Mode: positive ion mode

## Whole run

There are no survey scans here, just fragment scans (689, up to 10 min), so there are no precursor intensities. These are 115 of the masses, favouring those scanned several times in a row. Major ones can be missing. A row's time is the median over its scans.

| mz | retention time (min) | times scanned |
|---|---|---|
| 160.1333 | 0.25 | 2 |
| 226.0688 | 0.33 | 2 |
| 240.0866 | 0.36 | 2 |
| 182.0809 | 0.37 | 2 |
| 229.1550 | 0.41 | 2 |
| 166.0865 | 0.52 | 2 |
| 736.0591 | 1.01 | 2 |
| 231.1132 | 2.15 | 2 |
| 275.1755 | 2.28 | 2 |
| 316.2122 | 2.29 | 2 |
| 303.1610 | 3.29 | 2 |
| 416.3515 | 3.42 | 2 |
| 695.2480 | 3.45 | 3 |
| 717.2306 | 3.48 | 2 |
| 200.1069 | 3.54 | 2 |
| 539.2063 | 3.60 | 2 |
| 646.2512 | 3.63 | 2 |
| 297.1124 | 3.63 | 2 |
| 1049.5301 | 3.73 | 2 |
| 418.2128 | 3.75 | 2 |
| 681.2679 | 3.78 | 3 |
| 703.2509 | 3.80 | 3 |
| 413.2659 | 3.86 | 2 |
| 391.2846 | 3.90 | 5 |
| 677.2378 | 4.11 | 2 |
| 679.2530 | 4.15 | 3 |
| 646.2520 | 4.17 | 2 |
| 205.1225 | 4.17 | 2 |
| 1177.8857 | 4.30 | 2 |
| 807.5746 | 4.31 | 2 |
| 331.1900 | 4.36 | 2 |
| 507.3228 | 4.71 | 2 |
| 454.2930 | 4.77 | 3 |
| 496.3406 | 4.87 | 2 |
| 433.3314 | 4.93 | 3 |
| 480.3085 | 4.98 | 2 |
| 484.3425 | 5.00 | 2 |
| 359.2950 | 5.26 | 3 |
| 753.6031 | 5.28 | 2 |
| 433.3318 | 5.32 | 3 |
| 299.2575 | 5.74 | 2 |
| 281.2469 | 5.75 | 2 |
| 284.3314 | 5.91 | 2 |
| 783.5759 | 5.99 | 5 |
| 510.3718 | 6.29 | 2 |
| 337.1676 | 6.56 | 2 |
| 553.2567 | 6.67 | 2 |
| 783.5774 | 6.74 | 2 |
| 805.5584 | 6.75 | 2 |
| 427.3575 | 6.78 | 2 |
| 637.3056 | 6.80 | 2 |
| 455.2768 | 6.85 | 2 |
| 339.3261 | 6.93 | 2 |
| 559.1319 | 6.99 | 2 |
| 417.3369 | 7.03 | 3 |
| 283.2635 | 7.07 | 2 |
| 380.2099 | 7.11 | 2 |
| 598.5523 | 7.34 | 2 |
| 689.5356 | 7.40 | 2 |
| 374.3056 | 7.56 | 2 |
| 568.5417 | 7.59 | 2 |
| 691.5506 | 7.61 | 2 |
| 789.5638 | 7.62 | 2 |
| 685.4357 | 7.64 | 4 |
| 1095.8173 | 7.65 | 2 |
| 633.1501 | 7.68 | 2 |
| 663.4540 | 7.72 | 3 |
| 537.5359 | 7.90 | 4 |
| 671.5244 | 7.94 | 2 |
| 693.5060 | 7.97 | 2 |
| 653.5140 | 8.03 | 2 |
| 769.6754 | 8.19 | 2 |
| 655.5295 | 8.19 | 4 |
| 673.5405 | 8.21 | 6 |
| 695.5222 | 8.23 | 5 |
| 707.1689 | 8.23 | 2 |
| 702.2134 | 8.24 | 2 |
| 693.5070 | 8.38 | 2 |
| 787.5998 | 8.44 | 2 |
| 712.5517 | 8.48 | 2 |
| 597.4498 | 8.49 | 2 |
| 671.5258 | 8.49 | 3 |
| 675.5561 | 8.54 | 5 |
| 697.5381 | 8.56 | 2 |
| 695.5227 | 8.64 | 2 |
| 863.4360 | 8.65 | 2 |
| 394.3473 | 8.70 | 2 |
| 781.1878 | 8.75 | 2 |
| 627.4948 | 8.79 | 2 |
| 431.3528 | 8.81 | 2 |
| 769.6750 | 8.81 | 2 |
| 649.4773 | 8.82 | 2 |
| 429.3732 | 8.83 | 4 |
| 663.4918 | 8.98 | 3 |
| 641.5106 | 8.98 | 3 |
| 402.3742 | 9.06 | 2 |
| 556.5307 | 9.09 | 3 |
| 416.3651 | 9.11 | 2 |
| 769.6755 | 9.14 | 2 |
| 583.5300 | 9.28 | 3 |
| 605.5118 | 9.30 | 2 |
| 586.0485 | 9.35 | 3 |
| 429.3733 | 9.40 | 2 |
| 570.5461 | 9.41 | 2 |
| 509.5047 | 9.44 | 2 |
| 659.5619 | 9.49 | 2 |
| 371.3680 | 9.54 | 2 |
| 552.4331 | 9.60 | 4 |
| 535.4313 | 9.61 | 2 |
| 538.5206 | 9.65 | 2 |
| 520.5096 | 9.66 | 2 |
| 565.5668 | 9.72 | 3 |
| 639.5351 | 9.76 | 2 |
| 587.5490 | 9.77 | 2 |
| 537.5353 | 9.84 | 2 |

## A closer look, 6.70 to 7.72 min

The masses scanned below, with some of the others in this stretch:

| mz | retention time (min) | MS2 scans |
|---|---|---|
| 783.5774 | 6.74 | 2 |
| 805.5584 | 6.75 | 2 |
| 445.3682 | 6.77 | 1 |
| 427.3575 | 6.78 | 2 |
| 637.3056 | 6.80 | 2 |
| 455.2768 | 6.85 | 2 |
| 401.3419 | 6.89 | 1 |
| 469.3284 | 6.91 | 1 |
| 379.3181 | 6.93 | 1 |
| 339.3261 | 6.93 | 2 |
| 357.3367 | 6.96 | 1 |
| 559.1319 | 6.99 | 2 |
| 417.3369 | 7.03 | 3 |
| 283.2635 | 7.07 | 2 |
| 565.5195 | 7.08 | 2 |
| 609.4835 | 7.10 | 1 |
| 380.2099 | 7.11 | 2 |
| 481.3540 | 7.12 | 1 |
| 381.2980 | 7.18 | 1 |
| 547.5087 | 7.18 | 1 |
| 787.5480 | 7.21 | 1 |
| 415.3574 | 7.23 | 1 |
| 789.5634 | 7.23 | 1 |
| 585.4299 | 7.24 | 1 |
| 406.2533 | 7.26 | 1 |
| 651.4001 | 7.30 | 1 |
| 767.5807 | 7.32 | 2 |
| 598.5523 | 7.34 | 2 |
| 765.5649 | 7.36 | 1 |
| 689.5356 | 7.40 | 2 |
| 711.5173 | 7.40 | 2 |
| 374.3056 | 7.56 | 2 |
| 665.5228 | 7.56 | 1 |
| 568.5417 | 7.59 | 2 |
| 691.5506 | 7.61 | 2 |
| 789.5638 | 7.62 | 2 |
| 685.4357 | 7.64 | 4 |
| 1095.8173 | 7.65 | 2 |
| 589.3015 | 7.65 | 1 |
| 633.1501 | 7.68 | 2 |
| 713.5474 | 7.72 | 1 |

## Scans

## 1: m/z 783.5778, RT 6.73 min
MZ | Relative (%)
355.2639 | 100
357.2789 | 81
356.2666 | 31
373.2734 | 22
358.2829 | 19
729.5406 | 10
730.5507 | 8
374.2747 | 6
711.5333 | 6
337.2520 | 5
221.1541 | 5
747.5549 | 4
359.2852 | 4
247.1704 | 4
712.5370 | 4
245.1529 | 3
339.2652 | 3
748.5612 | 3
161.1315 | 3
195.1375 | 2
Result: [M+H]+ of C48H78O8; a weak lead is CC(CCC(=O)O)C1CCC2C3C(O)CC4CC(OC(=O)CCC(C)C5CCC6C7C(O)CC8CC(O)CCC8(C)C7CC(O)C56C)CCC4(C)C3CCC12C or something close to it. Confidence 0.51.
Peak formulas, by exact mass: m/z 221.1541 C14H21O2+ | m/z 337.2520 C24H33O+ | m/z 355.2639 C24H35O2+ | m/z 357.2789 C24H37O2+ | m/z 373.2734 C24H37O3+ | m/z 711.5333 C48H71O4+ | m/z 747.5549 C48H75O6+ (loss of 2 H2O)
Candidates for C48H78O8 [M+H]+, with the chance of each: CC(CCC(=O)O)C1CCC2C3C(O)CC4CC(OC(=O)CCC(C)C5CCC6C7C(O)CC8CC(O)CCC8(C)C7CC(O)C56C)CCC4(C)C3CCC12C (37%) | CC(CCC(=O)OC1CCC2(C)C(C1)CC(O)C1C2CC(O)C2(C)C(C(C)CCC(=O)O)CCC12)C1CCC2C3CCC4CC(O)CCC4(C)C3CC(O)C12C (12%) | CC(CCC(=O)OC1CCC2(C)C(C1)CC(O)C1C2CC(O)C2(C)C(C(C)CCC(=O)O)CCC12)C1CCC2C3C(O)CC4CC(O)CCC4(C)C3CCC12C (7%) | none of these (44%)

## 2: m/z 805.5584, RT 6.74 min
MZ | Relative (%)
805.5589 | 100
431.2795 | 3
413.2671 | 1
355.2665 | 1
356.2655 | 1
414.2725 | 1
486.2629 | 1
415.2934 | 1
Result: Comes out with scan 1, and the two masses fit one molecule, C48H78O8, as [M+H]+ there and [M+Na]+ here. [M+Na]+ of C48H78O8; a weak lead is CC(CCC(=O)O)C1CCC2C3C(O)CC4CC(OC(=O)CCC(C)C5CCC6C7C(O)CC8CC(O)CCC8(C)C7CC(O)C56C)CCC4(C)C3CCC12C or something close to it. This ion alone may not settle the call. Confidence 0.51.
Peak formulas, by exact mass: m/z 431.2795 C26H39O5+ | m/z 486.2629 C28H38O7+• | m/z 805.5589 C48H78NaO8+ (precursor)

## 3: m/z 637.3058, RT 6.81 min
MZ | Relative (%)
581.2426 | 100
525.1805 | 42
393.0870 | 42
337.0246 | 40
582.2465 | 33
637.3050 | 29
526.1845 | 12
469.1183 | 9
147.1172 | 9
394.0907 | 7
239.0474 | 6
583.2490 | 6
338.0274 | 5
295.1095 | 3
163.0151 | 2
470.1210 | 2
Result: Ion formula probably C33H51O8P2+. Confidence 0.58.
Peak formulas, by exact mass: m/z 147.1172 C11H15+ | m/z 239.0474 C11H12O4P+ | m/z 337.0246 C11H15O8P2+ | m/z 393.0870 C15H23O8P2+ | m/z 469.1183 C21H27O8P2+ (loss of C12H24) | m/z 525.1805 C25H35O8P2+ (loss of C8H16) | m/z 581.2426 C29H43O8P2+ (loss of C4H8) | m/z 637.3050 C33H51O8P2+ (precursor)
Candidates for C33H50O8P2 [M+H]+, with the chance of each: CC(C)(C)c1ccc(OP2(=O)OCC3(CO2)COP(=O)(Oc2ccc(C(C)(C)C)cc2C(C)(C)C)OC3)c(C(C)(C)C)c1 (47%) | none of these (53%)

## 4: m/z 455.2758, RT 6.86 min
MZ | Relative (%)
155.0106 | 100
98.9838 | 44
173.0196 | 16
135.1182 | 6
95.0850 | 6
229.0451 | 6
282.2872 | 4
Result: Likely formula C21H43O8P ([M+H]+, ion C21H44O8P+). Confidence 0.95. Likely class: Glycerophospholipids.
Peak formulas, by exact mass: m/z 95.0850 C7H11+ | m/z 98.9838 H4O4P+ | m/z 155.0106 C3H8O5P+

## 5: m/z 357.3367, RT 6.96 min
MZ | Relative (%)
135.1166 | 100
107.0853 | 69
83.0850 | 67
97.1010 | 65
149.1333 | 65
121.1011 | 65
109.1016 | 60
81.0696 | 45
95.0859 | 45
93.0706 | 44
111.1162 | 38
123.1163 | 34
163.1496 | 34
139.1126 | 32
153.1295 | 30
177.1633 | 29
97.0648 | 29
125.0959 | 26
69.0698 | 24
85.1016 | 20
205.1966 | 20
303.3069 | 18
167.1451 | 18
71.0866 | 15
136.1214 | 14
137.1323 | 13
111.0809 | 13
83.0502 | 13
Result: Level 3: related to the [M+H]+ ion of 16-hydroxypalmitic acid, O=C(O)CCCCCCCCCCCCCCCO, with +C6H12 (+84.0939 Da). Ion C22H45O3+, neutral C22H44O3. Probably C6H12 more (longer chain); the site is not known. The scaffold is a hypothesis.
Peak formulas, by exact mass: m/z 69.0698 C5H9+ | m/z 81.0696 C6H9+ | m/z 83.0850 C6H11+ | m/z 85.1016 C6H13+ | m/z 93.0706 C7H9+ | m/z 95.0859 C7H11+ | m/z 97.0648 C6H9O+ | m/z 97.1010 C7H13+ | m/z 107.0853 C8H11+ | m/z 109.1016 C8H13+ | m/z 111.0809 C7H11O+ | m/z 111.1162 C8H15+ | m/z 121.1011 C9H13+ | m/z 123.1163 C9H15+ | m/z 125.0959 C8H13O+ | m/z 135.1166 C10H15+ | m/z 137.1323 C10H17+ | m/z 139.1126 C9H15O+ | m/z 149.1333 C11H17+ | m/z 177.1633 C13H21+

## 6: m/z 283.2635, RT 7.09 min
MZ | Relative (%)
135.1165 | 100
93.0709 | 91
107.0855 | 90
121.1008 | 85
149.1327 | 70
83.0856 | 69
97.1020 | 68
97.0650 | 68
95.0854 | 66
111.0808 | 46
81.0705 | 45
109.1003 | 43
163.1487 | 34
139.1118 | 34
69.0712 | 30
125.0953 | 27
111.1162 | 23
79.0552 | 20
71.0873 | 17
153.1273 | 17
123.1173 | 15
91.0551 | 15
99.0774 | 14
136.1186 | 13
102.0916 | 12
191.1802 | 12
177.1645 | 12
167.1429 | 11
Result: Likely formula C18H34O2 ([M+H]+, ion C18H35O2+). Confidence 0.86. Likely class: Fatty Acyls.
Peak formulas, by exact mass: m/z 79.0552 C6H7+ | m/z 81.0705 C6H9+ | m/z 83.0856 C6H11+ | m/z 91.0551 C7H7+ | m/z 93.0709 C7H9+ | m/z 95.0854 C7H11+ (loss of C11H24O2) | m/z 97.0650 C6H9O+ (loss of C12H26O) | m/z 97.1020 C7H13+ (loss of C11H22O2) | m/z 107.0855 C8H11+ | m/z 109.1003 C8H13+ (loss of C10H22O2) | m/z 111.0808 C7H11O+ (loss of C11H24O) | m/z 111.1162 C8H15+ (loss of C10H20O2) | m/z 121.1008 C9H13+ | m/z 123.1173 C9H15+ (loss of C9H20O2) | m/z 125.0953 C8H13O+ (loss of C10H22O) | m/z 135.1165 C10H15+ | m/z 139.1118 C9H15O+ (loss of C9H20O) | m/z 149.1327 C11H17+ | m/z 153.1273 C10H17O+ (loss of C8H18O) | m/z 167.1429 C11H19O+ (loss of C7H16O)

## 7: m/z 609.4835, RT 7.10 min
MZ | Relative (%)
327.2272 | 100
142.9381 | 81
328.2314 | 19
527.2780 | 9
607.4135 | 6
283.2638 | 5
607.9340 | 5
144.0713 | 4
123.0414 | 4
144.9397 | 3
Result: Ion formula probably C35H65N2O6+. This ion alone may not settle the call. Confidence 0.50.
Peak formulas, by exact mass: m/z 283.2638 C18H35O2+ | m/z 327.2272 C17H31N2O4+

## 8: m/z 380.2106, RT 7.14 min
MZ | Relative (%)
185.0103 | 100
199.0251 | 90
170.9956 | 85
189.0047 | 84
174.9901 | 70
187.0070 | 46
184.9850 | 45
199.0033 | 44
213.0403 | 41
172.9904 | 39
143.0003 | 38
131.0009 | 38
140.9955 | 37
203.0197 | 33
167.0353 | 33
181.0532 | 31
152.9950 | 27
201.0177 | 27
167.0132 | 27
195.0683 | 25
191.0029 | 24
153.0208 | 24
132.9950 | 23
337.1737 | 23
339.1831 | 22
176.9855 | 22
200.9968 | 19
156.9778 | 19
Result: Unassigned.

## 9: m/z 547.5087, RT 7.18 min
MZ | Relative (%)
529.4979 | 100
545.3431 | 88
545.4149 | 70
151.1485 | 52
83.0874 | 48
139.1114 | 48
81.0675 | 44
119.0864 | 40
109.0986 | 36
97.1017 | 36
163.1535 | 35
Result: Composition C36H67O3+; not identified further.

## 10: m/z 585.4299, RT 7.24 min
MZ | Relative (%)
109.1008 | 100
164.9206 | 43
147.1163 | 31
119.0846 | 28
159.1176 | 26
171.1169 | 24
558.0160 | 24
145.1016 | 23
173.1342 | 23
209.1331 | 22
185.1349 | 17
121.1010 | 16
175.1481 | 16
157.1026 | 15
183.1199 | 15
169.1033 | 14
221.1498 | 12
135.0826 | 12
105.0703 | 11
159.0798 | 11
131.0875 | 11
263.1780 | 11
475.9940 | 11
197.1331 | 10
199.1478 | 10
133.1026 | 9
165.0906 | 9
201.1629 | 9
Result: Composition C40H57O3+; not identified further. Confidence 0.99. Likely class: Prenol lipids.
Peak formulas, by exact mass: m/z 105.0703 C8H9+ | m/z 109.1008 C8H13+ | m/z 119.0846 C9H11+ | m/z 121.1010 C9H13+ | m/z 145.1016 C11H13+ | m/z 147.1163 C11H15+ | m/z 159.0798 C11H11O+ | m/z 159.1176 C12H15+ | m/z 165.0906 C10H13O2+ | m/z 171.1169 C13H15+ | m/z 175.1481 C13H19+ | m/z 197.1331 C15H17+ | m/z 199.1478 C15H19+ | m/z 201.1629 C15H21+ | m/z 209.1331 C16H17+
Candidates for C40H56O3 [M+H]+, with the chance of each: Lutein 5,6-epoxide, CC(C=CC=C(C)C=CC1C(C)=CC(O)CC1(C)C)=CC=CC=C(C)C=CC=C(C)C=CC12OC1(C)CC(O)CC2(C)C (7%) | Antheraxanthin, CC(C=CC=C(C)C=CC1=C(C)CC(O)CC1(C)C)=CC=CC=C(C)C=CC=C(C)C=CC12OC1(C)CC(O)CC2(C)C (3%) | none of these (90%)

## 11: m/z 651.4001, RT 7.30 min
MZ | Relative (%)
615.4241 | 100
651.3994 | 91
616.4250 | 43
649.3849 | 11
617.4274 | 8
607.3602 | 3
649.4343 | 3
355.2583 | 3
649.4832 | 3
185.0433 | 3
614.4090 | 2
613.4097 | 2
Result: Likely formula C35H61ClO7 ([M+Na]+, ion C35H61ClNaO7+). Confidence 0.87.
Peak formulas, by exact mass: m/z 615.4241 C35H60NaO7+ (loss of HCl) | m/z 651.3994 C35H61ClNaO7+ (precursor)
Candidates for C35H61ClO7 [M+Na]+, with the chance of each: CCC(CCC(C)C1CCC2C3CC(Cl)C4(O)CC(OC5OC(CO)C(O)C(O)C5O)CCC4(C)C3CCC12C)C(C)C (46%) | none of these (54%)

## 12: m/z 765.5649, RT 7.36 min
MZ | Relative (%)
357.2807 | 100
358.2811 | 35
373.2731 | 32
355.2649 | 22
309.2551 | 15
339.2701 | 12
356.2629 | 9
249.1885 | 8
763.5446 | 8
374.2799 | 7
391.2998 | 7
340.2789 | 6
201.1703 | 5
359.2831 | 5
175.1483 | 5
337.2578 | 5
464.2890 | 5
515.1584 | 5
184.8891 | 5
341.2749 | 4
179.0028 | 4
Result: Ion formula probably C48H77O7+. A better scan would help confirm this.

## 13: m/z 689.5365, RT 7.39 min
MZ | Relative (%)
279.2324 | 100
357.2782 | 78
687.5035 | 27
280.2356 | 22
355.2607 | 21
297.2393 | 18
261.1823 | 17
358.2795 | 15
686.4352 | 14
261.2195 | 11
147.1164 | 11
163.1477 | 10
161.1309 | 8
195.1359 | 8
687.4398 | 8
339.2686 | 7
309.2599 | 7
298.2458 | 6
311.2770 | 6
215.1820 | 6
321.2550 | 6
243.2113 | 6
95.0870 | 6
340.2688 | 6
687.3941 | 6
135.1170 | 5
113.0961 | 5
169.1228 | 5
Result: Fragments with one fitting formula: 169.1228 C10H17O2+, 163.1477 C12H19+, 147.1164 C11H15+, 135.1170 C10H15+, 113.0961 C7H13O+.

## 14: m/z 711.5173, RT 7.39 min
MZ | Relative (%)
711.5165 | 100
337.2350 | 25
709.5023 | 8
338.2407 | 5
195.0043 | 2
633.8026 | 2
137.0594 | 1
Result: Ranked ion formulas (unconfirmed): C39H71N2O9+, score 0.12.

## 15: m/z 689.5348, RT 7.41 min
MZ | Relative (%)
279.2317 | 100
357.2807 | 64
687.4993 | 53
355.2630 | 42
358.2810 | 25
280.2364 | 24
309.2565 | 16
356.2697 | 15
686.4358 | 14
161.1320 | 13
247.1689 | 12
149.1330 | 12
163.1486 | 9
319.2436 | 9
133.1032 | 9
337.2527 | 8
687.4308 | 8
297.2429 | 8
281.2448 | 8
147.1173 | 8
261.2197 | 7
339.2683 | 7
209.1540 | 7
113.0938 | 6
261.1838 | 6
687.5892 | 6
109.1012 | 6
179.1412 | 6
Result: Fragments with one fitting formula: 163.1486 C12H19+, 161.1320 C12H17+, 149.1330 C11H17+, 147.1173 C11H15+, 109.1012 C8H13+.

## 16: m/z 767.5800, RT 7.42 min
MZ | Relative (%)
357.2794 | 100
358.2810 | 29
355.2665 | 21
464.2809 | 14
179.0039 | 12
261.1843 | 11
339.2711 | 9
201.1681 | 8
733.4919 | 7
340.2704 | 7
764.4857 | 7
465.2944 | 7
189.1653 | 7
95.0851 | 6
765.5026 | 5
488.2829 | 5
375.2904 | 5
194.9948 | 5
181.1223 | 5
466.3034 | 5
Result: Likely formula C48H78O7 ([M+H]+, ion C48H79O7+). Confidence 0.71.
Peak formulas, by exact mass: m/z 95.0851 C7H11+ | m/z 181.1223 C11H17O2+ | m/z 261.1843 C17H25O2+ | m/z 357.2794 C24H37O2+ | m/z 375.2904 C24H39O3+

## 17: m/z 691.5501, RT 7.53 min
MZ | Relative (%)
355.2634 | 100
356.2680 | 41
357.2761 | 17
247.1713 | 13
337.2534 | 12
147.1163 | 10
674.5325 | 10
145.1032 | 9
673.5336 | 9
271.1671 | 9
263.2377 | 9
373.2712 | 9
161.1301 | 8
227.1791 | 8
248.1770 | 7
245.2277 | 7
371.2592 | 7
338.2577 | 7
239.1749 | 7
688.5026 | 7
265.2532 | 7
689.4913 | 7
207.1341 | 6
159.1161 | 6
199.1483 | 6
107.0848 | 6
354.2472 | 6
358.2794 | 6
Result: Likely formula C42H74O7 ([M+H]+, ion C42H75O7+). A better scan would help confirm this. Confidence 0.75.
Peak formulas, by exact mass: m/z 107.0848 C8H11+ | m/z 147.1163 C11H15+ | m/z 159.1161 C12H15+ | m/z 199.1483 C15H19+ | m/z 227.1791 C17H23+ | m/z 263.2377 C18H31O+ | m/z 265.2532 C18H33O+ | m/z 337.2534 C24H33O+ | m/z 355.2634 C24H35O2+ | m/z 371.2592 C24H35O3+
Candidates for C42H74O7 [M+H]+, with the chance of each: CCCCCCC(O)CCCCCCCCCCC(=O)OC1CCC2(C)C(C1)CC(O)C1C2CC(O)C2(C)C(C(C)CCC(=O)O)CCC12 (in silico) (12%) | CCCCCCC(CCCCCCCCCCC(=O)O)OC(=O)CCC(C)C1CCC2C3C(O)CC4CC(O)CCC4(C)C3CC(O)C12C (in silico) (3%) | none of these (85%)

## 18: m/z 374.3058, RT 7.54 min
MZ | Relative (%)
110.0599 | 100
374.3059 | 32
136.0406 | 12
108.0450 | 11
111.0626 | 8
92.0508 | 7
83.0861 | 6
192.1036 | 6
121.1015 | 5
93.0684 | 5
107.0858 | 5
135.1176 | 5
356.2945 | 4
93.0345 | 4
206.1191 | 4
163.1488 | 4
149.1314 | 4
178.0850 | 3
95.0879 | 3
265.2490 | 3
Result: Likely formula C24H39NO2 ([M+H]+, ion C24H40NO2+). Confidence 0.94.
Peak formulas, by exact mass: m/z 83.0861 C6H11+ | m/z 107.0858 C8H11+ | m/z 108.0450 C6H6NO+ | m/z 110.0599 C6H8NO+ | m/z 121.1015 C9H13+ | m/z 135.1176 C10H15+ | m/z 356.2945 C24H38NO+ (loss of H2O) | m/z 374.3059 C24H40NO2+ (precursor)

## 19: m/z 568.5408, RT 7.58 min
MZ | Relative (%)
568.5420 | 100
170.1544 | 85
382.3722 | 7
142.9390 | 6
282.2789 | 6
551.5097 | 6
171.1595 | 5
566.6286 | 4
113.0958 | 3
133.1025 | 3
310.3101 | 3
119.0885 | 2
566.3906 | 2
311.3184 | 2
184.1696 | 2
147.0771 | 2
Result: Fragments with one fitting formula: 170.1544 C10H20NO+. Ranked ion formulas (unconfirmed): C34H70N3O3+, score 0.08.

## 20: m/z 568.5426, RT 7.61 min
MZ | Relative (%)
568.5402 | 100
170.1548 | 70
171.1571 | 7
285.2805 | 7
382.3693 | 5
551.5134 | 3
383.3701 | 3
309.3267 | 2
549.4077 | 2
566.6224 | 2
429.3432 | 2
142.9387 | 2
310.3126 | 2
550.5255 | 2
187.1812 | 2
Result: Ranked ion formulas (unconfirmed): C34H70N3O3+, score 0.60. If right, neutral C34H69N3O3, [M+H]+. If C34H70N3O3+: assigned ions: 551.5134 C34H67N2O3+, 382.3693 C24H48NO2+, 170.1548 C10H20NO+.

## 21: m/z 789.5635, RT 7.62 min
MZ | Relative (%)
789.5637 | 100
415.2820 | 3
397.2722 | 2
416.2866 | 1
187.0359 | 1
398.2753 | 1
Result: [M+Na]+ of C48H78O7; probably CC(CCC(=O)O)C1CCC2C3C(O)CC4CC(OC(=O)CCC(C)C5CCC6C7CCC8CC(O)CCC8(C)C7CC(O)C56C)CCC4(C)C3CCC12C or a near isomer. Confidence 0.83.
Peak formulas, by exact mass: m/z 187.0359 C9H8NaO3+ | m/z 415.2820 C24H40NaO4+ | m/z 789.5637 C48H78NaO7+ (precursor)
Candidates for C48H78O7 [M+Na]+, with the chance of each: CC(CCC(=O)O)C1CCC2C3C(O)CC4CC(OC(=O)CCC(C)C5CCC6C7CCC8CC(O)CCC8(C)C7CC(O)C56C)CCC4(C)C3CCC12C (18%) | CC(CCC(=O)OC1CCC2(C)C(CCC3C2CC(O)C2(C)C(C(C)CCC(=O)O)CCC32)C1)C1CCC2C3CCC4CC(O)CCC4(C)C3CC(O)C12C (10%) | CC(CCC(=O)OC1CCC2(C)C(C1)CC(O)C1C2CCC2(C)C(C(C)CCC(=O)O)CCC12)C1CCC2C3C(O)CC4CC(O)CCC4(C)C3CCC12C (7%) | CC(CCC(=O)OC1CC2CC(O)CCC2(C)C2CCC3(C)C(C(C)CCC(=O)O)CCC3C12)C1CCC2C3C(O)CC4CC(O)CCC4(C)C3CCC12C (4%) | CC(CCC(=O)OC1CCC2(C)C(CCC3C2CC(O)C2(C)C(C(C)CCC(=O)O)CCC32)C1)C1CCC2C3C(O)CC4CC(O)CCC4(C)C3CCC12C (3%) | none of these (58%)

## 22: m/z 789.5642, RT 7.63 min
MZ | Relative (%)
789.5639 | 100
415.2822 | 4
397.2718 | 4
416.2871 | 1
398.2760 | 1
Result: [M+Na]+ of C48H78O7; probably CC(CCC(=O)O)C1CCC2C3C(O)CC4CC(OC(=O)CCC(C)C5CCC6C7CCC8CC(O)CCC8(C)C7CC(O)C56C)CCC4(C)C3CCC12C or a near isomer. Confidence 0.84. Likely class: Steroids and steroid derivatives.
Peak formulas, by exact mass: m/z 397.2718 C24H38NaO3+ | m/z 415.2822 C24H40NaO4+ | m/z 789.5639 C48H78NaO7+ (precursor)
Candidates for C48H78O7 [M+Na]+, with the chance of each: CC(CCC(=O)O)C1CCC2C3C(O)CC4CC(OC(=O)CCC(C)C5CCC6C7CCC8CC(O)CCC8(C)C7CC(O)C56C)CCC4(C)C3CCC12C (18%) | CC(CCC(=O)OC1CCC2(C)C(CCC3C2CC(O)C2(C)C(C(C)CCC(=O)O)CCC32)C1)C1CCC2C3CCC4CC(O)CCC4(C)C3CC(O)C12C (10%) | CC(CCC(=O)OC1CCC2(C)C(C1)CC(O)C1C2CCC2(C)C(C(C)CCC(=O)O)CCC12)C1CCC2C3C(O)CC4CC(O)CCC4(C)C3CCC12C (7%) | CC(CCC(=O)OC1CC2CC(O)CCC2(C)C2CCC3(C)C(C(C)CCC(=O)O)CCC3C12)C1CCC2C3C(O)CC4CC(O)CCC4(C)C3CCC12C (4%) | CC(CCC(=O)OC1CCC2(C)C(CCC3C2CC(O)C2(C)C(C(C)CCC(=O)O)CCC32)C1)C1CCC2C3C(O)CC4CC(O)CCC4(C)C3CCC12C (3%) | none of these (58%)

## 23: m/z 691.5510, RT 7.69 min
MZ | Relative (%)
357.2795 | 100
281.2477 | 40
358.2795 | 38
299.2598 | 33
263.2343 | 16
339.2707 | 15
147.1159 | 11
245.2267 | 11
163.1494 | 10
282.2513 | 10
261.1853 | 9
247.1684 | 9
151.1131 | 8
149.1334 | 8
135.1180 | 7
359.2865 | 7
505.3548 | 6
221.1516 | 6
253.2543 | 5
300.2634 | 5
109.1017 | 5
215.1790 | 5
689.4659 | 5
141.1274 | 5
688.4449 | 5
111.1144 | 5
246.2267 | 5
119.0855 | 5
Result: Ion formula probably C42H75O7+. A better scan would help confirm this. Confidence 0.78.
Peak formulas, by exact mass: m/z 109.1017 C8H13+ | m/z 119.0855 C9H11+ | m/z 141.1274 C9H17O+ | m/z 147.1159 C11H15+ | m/z 149.1334 C11H17+ | m/z 215.1790 C16H23+ | m/z 245.2267 C18H29+ | m/z 247.1684 C16H23O2+ | m/z 261.1853 C17H25O2+ | m/z 281.2477 C18H33O2+ | m/z 357.2795 C24H37O2+ | m/z 505.3548 C30H49O6+ (loss of C12H26O)

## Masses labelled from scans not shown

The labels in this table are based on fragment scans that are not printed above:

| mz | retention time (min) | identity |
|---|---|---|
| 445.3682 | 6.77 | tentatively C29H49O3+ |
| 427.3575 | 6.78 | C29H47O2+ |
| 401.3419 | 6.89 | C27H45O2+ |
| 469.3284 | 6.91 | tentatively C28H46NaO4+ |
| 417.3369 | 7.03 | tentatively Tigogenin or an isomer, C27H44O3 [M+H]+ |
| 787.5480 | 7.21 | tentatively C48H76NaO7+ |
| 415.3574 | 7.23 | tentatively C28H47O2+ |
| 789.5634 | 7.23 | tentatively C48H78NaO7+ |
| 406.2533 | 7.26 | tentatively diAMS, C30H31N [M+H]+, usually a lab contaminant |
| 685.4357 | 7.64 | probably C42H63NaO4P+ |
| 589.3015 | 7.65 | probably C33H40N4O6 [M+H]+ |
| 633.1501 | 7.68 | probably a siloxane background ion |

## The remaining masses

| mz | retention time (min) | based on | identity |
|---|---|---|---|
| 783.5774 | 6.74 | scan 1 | tentatively CC(CCC(=O)O)C1CCC2C3C(O)CC4CC(OC(=O)CCC(C)C5CCC6C7C(O)CC8CC(O)CCC8(C)C7CC(O)C56C)CCC4(C)C3CCC12C or an isomer, C48H78O8 [M+H]+ |
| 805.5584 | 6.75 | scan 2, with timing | probably [M+Na]+ of the molecule that gives 783.5774 (C48H78O8) |
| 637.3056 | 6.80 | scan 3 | tentatively C33H51O8P2+ |
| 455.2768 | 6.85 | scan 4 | probably C21H43O8P [M+H]+ |
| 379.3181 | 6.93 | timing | probably [M+Na]+ of the molecule that gives 357.3367 (C22H44O3) |
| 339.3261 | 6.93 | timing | probably [M+H-H2O]+ of the molecule that gives 357.3367 (C22H44O3) |
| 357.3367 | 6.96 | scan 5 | probably C22H44O3 [M+H]+ |
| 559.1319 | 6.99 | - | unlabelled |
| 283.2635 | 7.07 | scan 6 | probably C18H34O2 [M+H]+ |
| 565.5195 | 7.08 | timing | probably [2M+H]+ of the molecule that gives 283.2635 (C18H34O2) |
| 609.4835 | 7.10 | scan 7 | tentatively C35H65N2O6+ |
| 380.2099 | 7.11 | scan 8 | unlabelled |
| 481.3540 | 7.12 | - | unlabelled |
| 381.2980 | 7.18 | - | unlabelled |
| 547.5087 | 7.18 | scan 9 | probably C36H67O3+ |
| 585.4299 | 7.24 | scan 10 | C40H57O3+ |
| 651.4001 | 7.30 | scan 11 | probably C35H61ClO7 [M+Na]+ |
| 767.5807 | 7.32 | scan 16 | probably C48H78O7 [M+H]+ |
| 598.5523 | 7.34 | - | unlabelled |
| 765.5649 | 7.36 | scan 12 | tentatively C48H77O7+ |
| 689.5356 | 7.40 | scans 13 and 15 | unlabelled |
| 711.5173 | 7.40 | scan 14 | unlabelled |
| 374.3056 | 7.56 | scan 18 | probably C24H39NO2 [M+H]+ |
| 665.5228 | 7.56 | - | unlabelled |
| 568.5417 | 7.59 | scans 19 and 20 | unlabelled |
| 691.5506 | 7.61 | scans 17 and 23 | probably C42H74O7 [M+H]+ |
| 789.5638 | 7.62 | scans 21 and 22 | likely CC(CCC(=O)O)C1CCC2C3C(O)CC4CC(OC(=O)CCC(C)C5CCC6C7CCC8CC(O)CCC8(C)C7CC(O)C56C)CCC4(C)C3CCC12C or an isomer, C48H78O7 [M+Na]+ |
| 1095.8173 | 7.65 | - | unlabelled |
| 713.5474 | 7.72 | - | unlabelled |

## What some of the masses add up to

- At 6.74 min, 2 masses probably come from one molecule, tentatively CC(CCC(=O)O)C1CCC2C3C(O)CC4CC(OC(=O)CCC(C)C5CCC6C7C(O)CC8CC(O)CCC8(C)C7CC(O)C56C)CCC4(C)C3CCC12C or an isomer (C48H78O8): 783.5774 [M+H]+ and 805.5584 [M+Na]+.
- At 6.96 min, 3 masses probably come from one molecule, C22H44O3: 357.3367 [M+H]+, 379.3181 [M+Na]+ and 339.3261 [M+H-H2O]+.
- At 7.07 min, 2 masses probably come from one molecule, C18H34O2: 283.2635 [M+H]+ and 565.5195 [2M+H]+.